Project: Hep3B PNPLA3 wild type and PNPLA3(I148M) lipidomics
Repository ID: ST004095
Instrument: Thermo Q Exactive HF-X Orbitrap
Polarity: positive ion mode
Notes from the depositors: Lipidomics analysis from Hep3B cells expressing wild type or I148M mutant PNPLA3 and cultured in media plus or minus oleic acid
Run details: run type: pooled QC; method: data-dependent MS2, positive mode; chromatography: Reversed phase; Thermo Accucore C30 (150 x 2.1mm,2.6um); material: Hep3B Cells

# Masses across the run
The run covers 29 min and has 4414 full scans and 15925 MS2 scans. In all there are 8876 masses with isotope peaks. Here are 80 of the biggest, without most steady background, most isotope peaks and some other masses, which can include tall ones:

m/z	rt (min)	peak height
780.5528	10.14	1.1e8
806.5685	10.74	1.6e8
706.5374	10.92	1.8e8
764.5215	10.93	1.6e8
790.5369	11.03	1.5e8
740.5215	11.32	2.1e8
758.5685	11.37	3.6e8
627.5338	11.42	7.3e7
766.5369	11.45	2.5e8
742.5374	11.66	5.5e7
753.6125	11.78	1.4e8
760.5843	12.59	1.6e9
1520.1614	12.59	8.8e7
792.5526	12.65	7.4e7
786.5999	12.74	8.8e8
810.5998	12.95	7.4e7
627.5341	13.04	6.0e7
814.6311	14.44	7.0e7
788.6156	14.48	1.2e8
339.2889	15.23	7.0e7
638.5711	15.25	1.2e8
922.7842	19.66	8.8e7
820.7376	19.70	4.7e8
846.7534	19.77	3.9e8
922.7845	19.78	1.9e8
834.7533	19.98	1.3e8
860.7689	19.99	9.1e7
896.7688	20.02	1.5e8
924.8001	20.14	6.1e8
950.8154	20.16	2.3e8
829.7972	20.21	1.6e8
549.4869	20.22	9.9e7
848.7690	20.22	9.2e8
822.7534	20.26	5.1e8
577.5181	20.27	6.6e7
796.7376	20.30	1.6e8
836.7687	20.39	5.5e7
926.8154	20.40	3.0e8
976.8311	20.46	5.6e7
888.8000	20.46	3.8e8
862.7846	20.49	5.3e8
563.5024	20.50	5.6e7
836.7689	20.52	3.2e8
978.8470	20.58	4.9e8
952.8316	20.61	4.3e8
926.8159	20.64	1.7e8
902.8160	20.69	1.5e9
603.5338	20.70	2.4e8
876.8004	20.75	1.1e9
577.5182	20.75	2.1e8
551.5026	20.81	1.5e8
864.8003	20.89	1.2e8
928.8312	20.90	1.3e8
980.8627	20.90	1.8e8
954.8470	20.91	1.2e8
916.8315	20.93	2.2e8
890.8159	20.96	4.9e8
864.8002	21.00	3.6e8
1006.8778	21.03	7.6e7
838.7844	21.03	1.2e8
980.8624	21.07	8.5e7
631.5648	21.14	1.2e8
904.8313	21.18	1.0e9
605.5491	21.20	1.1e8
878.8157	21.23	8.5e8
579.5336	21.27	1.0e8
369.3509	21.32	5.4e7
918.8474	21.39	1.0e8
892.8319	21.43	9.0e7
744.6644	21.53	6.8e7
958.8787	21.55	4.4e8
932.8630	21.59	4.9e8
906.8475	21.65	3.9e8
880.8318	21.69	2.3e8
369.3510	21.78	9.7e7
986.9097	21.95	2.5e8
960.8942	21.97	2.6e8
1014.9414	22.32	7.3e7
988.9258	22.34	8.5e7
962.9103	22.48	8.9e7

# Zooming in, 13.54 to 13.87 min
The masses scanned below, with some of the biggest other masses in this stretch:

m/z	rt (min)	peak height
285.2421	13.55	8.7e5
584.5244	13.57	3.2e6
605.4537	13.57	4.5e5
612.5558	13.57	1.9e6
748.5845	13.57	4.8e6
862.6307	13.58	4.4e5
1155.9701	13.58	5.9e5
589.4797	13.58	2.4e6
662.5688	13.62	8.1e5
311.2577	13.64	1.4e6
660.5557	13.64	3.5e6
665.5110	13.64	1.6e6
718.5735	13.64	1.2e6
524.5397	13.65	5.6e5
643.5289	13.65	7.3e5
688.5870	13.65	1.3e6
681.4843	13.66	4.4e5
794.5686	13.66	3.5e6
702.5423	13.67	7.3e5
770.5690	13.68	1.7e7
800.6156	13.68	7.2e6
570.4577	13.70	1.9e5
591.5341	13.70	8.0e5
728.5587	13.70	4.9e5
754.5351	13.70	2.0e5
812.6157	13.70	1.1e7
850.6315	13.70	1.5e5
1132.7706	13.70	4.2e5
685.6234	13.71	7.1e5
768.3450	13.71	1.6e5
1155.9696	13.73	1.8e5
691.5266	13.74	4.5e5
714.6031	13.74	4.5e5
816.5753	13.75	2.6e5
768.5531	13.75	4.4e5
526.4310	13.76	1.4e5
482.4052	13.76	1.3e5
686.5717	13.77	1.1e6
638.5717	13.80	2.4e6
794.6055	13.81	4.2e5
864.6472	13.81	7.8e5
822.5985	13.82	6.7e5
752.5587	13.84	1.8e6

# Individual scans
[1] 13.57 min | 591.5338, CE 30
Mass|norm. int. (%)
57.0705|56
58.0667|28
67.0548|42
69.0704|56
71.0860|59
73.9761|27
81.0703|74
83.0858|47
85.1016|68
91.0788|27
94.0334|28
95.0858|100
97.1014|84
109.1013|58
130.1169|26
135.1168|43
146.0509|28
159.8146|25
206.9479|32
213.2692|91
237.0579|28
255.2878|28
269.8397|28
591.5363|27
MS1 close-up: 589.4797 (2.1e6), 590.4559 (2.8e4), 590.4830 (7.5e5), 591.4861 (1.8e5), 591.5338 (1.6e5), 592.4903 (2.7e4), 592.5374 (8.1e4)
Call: Best ion formula, uncertain: C38H71O4+. The spectrum may be mixed.
Peak assignments: 591.5363 C38H71O4+ (precursor) | 135.1168 C10H15+ | 109.1013 C8H13+ | 97.1014 C7H13+ | 95.0858 C7H11+ | 85.1016 C6H13+ | 83.0858 C6H11+ | 81.0703 C6H9+ | 71.0860 C5H11+ | 69.0704 C5H9+ | 67.0548 C5H7+ | 57.0705 C4H9+

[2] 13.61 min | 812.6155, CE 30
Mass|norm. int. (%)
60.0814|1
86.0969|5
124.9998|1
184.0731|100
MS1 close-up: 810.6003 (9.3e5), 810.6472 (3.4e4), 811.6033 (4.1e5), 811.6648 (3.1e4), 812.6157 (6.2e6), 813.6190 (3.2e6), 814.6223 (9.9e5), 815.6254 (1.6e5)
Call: [M+H]+ of PC 38:3, C46H86NO8P. Estimated probability 0.97.
Peak assignments: 184.0731 C5H15NO4P+ | 86.0969 C5H12N+

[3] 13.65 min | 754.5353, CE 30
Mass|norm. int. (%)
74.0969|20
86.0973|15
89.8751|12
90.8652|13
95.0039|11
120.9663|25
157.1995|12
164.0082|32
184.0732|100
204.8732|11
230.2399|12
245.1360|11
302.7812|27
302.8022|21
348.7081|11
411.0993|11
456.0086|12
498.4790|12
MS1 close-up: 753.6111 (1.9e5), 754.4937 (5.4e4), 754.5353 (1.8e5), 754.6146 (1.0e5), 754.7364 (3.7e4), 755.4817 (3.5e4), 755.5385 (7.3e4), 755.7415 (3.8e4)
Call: Ion formula C40H78NNaO8P+; adduct and structure open. Estimated probability 0.98. Class: Glycerophospholipids. This ion alone may not settle the call.
Peak assignments: 245.1360 C10H22NaO5+ | 164.0082 C2H8NNaO4P+ | 86.0973 C5H12N+ | 74.0969 C4H12N+

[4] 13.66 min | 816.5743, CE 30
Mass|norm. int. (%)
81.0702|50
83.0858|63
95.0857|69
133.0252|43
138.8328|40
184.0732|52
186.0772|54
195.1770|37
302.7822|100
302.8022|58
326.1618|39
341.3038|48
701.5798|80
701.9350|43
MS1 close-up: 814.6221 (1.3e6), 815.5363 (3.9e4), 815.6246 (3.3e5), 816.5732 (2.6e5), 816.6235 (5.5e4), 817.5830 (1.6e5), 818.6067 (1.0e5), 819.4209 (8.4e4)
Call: Best ion formula, uncertain: C44H83NO10P+.

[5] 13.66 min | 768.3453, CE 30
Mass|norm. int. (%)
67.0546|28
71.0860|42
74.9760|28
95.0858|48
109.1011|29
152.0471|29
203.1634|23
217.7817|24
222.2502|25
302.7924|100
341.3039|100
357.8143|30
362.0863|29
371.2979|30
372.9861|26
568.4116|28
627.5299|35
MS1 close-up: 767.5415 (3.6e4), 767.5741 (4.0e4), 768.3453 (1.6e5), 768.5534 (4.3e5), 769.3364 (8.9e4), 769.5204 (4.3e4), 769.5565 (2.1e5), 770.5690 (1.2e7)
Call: Formula: undetermined. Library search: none. The spectrum may be mixed.

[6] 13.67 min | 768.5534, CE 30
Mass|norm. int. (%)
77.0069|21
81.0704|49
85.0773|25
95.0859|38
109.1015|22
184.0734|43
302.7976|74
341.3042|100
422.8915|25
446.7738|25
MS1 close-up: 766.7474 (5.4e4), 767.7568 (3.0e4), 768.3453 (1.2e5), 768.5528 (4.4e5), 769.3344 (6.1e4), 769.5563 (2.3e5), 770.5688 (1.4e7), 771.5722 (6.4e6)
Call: Best ion formula, uncertain: C43H79NO8P+.

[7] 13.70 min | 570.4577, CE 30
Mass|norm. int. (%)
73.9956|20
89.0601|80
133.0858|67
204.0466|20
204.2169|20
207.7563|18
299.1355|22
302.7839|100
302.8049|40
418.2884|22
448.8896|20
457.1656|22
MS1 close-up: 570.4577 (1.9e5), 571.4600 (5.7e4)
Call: Formula: undetermined. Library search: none.

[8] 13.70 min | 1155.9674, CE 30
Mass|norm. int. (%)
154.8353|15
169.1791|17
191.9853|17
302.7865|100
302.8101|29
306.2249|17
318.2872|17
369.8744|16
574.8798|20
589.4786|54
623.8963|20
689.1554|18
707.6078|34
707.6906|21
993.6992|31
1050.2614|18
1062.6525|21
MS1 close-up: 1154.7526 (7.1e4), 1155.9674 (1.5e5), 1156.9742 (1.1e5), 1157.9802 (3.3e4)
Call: Best ion formula, uncertain: C70H132NaO10+. This ion alone may not settle the call. Some main peaks are unassigned, so the spectrum may be mixed.

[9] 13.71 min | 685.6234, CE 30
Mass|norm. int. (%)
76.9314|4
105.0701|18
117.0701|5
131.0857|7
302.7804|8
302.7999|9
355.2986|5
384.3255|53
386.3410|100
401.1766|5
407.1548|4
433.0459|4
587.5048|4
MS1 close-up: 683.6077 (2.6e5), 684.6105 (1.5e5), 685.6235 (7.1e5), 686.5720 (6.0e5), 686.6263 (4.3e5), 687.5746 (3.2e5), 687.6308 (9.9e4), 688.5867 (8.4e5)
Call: Formula: undetermined. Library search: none.

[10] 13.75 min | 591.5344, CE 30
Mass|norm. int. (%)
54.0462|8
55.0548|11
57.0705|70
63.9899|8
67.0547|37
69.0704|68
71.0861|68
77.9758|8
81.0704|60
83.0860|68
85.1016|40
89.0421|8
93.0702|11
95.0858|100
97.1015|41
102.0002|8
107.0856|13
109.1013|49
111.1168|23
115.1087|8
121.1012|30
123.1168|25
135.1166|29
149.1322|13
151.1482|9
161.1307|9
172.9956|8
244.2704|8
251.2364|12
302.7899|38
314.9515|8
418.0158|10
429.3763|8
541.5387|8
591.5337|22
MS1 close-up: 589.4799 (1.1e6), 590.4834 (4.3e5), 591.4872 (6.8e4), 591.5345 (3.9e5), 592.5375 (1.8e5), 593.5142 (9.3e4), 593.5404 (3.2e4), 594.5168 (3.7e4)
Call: Likely formula C38H72O5 ([M+H-H2O]+, ion C38H71O4+). Estimated probability 0.94. Class: Glycerolipids.
Peak assignments: 591.5337 C38H71O4+ (precursor) | 151.1482 C11H19+ | 149.1322 C11H17+ | 135.1166 C10H15+ | 123.1168 C9H15+ | 121.1012 C9H13+ | 111.1168 C8H15+ | 109.1013 C8H13+ | 107.0856 C8H11+ | 97.1015 C7H13+ | 95.0858 C7H11+ | 93.0702 C7H9+ | 85.1016 C6H13+ | 83.0860 C6H11+ | 81.0704 C6H9+ | 71.0861 C5H11+ | 69.0704 C5H9+ | 67.0547 C5H7+ | 57.0705 C4H9+ | 55.0548 C4H7+

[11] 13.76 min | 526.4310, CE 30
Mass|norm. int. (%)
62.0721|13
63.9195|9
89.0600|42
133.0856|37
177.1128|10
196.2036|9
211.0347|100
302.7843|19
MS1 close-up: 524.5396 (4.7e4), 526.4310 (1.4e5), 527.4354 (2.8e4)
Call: Best ion formula, uncertain: C27H60NO8+. This spectrum alone may not be enough to confirm it. Some main peaks are unassigned, so the spectrum may be mixed.

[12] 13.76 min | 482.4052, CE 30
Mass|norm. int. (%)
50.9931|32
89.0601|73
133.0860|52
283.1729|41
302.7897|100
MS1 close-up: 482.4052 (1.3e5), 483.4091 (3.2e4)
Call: Best ion formula, uncertain: C25H56NO7+. This spectrum alone may not be enough to confirm it.

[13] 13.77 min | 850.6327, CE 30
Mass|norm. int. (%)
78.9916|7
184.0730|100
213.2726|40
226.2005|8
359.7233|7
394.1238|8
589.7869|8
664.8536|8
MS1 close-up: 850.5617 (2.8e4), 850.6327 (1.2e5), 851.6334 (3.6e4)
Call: The ion is best explained as C49H89NO8P+.
Peak assignments: 184.0730 C5H15NO4P+

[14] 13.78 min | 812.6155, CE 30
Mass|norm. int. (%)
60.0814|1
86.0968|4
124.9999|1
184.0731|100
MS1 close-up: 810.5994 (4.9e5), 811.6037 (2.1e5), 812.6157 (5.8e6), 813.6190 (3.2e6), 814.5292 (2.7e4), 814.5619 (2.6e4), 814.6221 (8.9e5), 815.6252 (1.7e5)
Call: [M+H]+ of PC 38:3, C46H86NO8P. Estimated probability 0.97.
Peak assignments: 184.0731 C5H15NO4P+ | 86.0968 C5H12N+

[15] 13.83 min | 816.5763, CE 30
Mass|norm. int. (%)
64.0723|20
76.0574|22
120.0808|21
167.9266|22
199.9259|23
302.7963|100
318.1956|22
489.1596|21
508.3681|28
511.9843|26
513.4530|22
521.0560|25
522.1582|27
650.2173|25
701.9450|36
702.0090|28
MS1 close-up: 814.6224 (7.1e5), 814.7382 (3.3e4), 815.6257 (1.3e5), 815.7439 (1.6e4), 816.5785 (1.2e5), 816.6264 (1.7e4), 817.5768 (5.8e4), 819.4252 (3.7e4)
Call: Best ion formula, uncertain: C44H83NO10P+. A better scan would help confirm this. Some main peaks are unassigned, so the spectrum may be mixed.

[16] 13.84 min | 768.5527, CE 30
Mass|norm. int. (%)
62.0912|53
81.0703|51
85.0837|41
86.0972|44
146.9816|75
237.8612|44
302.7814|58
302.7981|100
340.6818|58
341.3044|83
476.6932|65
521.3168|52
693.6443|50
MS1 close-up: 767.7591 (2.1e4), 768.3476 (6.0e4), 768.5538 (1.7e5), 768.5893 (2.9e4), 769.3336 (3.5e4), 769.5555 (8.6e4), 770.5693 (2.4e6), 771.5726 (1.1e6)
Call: Best ion formula, uncertain: C43H79NO8P+. Some main peaks are unassigned, so the spectrum may be mixed.

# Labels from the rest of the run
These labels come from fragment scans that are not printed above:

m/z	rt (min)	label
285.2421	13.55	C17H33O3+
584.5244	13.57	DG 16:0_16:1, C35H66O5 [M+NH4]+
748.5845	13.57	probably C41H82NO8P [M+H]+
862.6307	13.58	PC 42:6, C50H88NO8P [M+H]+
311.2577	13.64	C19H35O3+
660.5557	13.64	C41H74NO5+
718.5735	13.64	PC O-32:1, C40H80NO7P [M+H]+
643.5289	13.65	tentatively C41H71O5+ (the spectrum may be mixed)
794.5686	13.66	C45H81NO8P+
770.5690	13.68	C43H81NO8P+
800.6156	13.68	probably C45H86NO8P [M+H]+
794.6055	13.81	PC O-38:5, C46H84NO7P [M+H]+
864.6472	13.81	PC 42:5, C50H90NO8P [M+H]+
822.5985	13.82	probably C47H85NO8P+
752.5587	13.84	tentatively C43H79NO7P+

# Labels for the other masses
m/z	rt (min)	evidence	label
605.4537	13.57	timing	probably [M+K]+ of the molecule that gives 584.5244 (DG 16:0_16:1)
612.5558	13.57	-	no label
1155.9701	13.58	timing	probably [2M+Na]+ of the molecule that gives 584.5244 (DG 16:0_16:1)
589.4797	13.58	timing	probably [M+Na]+ of the molecule that gives 584.5244 (DG 16:0_16:1)
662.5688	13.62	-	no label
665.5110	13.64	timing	probably [M+Na]+ of the molecule that gives 660.5557 (C41H70O5)
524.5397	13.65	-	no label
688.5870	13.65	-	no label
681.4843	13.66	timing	probably [M+K]+ of the molecule that gives 660.5557 (C41H70O5)
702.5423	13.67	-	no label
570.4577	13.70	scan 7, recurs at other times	no label (perhaps background, or a peak's tail)
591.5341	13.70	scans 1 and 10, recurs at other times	probably C38H72O5 [M+H-H2O]+ (perhaps background, or a peak's tail)
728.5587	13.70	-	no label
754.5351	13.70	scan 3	probably C40H78NNaO8P+
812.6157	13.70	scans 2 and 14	PC 38:3, C46H86NO8P [M+H]+
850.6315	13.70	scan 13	C49H89NO8P+
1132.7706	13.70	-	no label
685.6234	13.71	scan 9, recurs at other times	no label (perhaps background, or a peak's tail)
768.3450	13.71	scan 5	no label
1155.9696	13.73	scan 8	tentatively C70H132NaO10+ (the spectrum may be mixed)
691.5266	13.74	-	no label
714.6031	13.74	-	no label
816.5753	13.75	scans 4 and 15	tentatively C44H83NO10P+
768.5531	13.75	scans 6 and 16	tentatively C43H79NO8P+
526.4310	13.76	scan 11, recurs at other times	tentatively C27H60NO8+ (the spectrum may be mixed) (perhaps background, or a peak's tail)
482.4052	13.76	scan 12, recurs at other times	tentatively C25H56NO7+ (perhaps background, or a peak's tail)
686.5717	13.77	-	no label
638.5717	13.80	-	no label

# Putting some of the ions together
- At 13.57 min, 4 masses probably come from one molecule, DG 16:0_16:1 (C35H66O5): 584.5244 [M+NH4]+, 589.4797 [M+Na]+, 605.4537 [M+K]+ and 1155.9701 [2M+Na]+.
- At 13.64 min, 3 masses probably come from one molecule, C41H70O5: 660.5557 [M+NH4]+, 665.5110 [M+Na]+ and 681.4843 [M+K]+.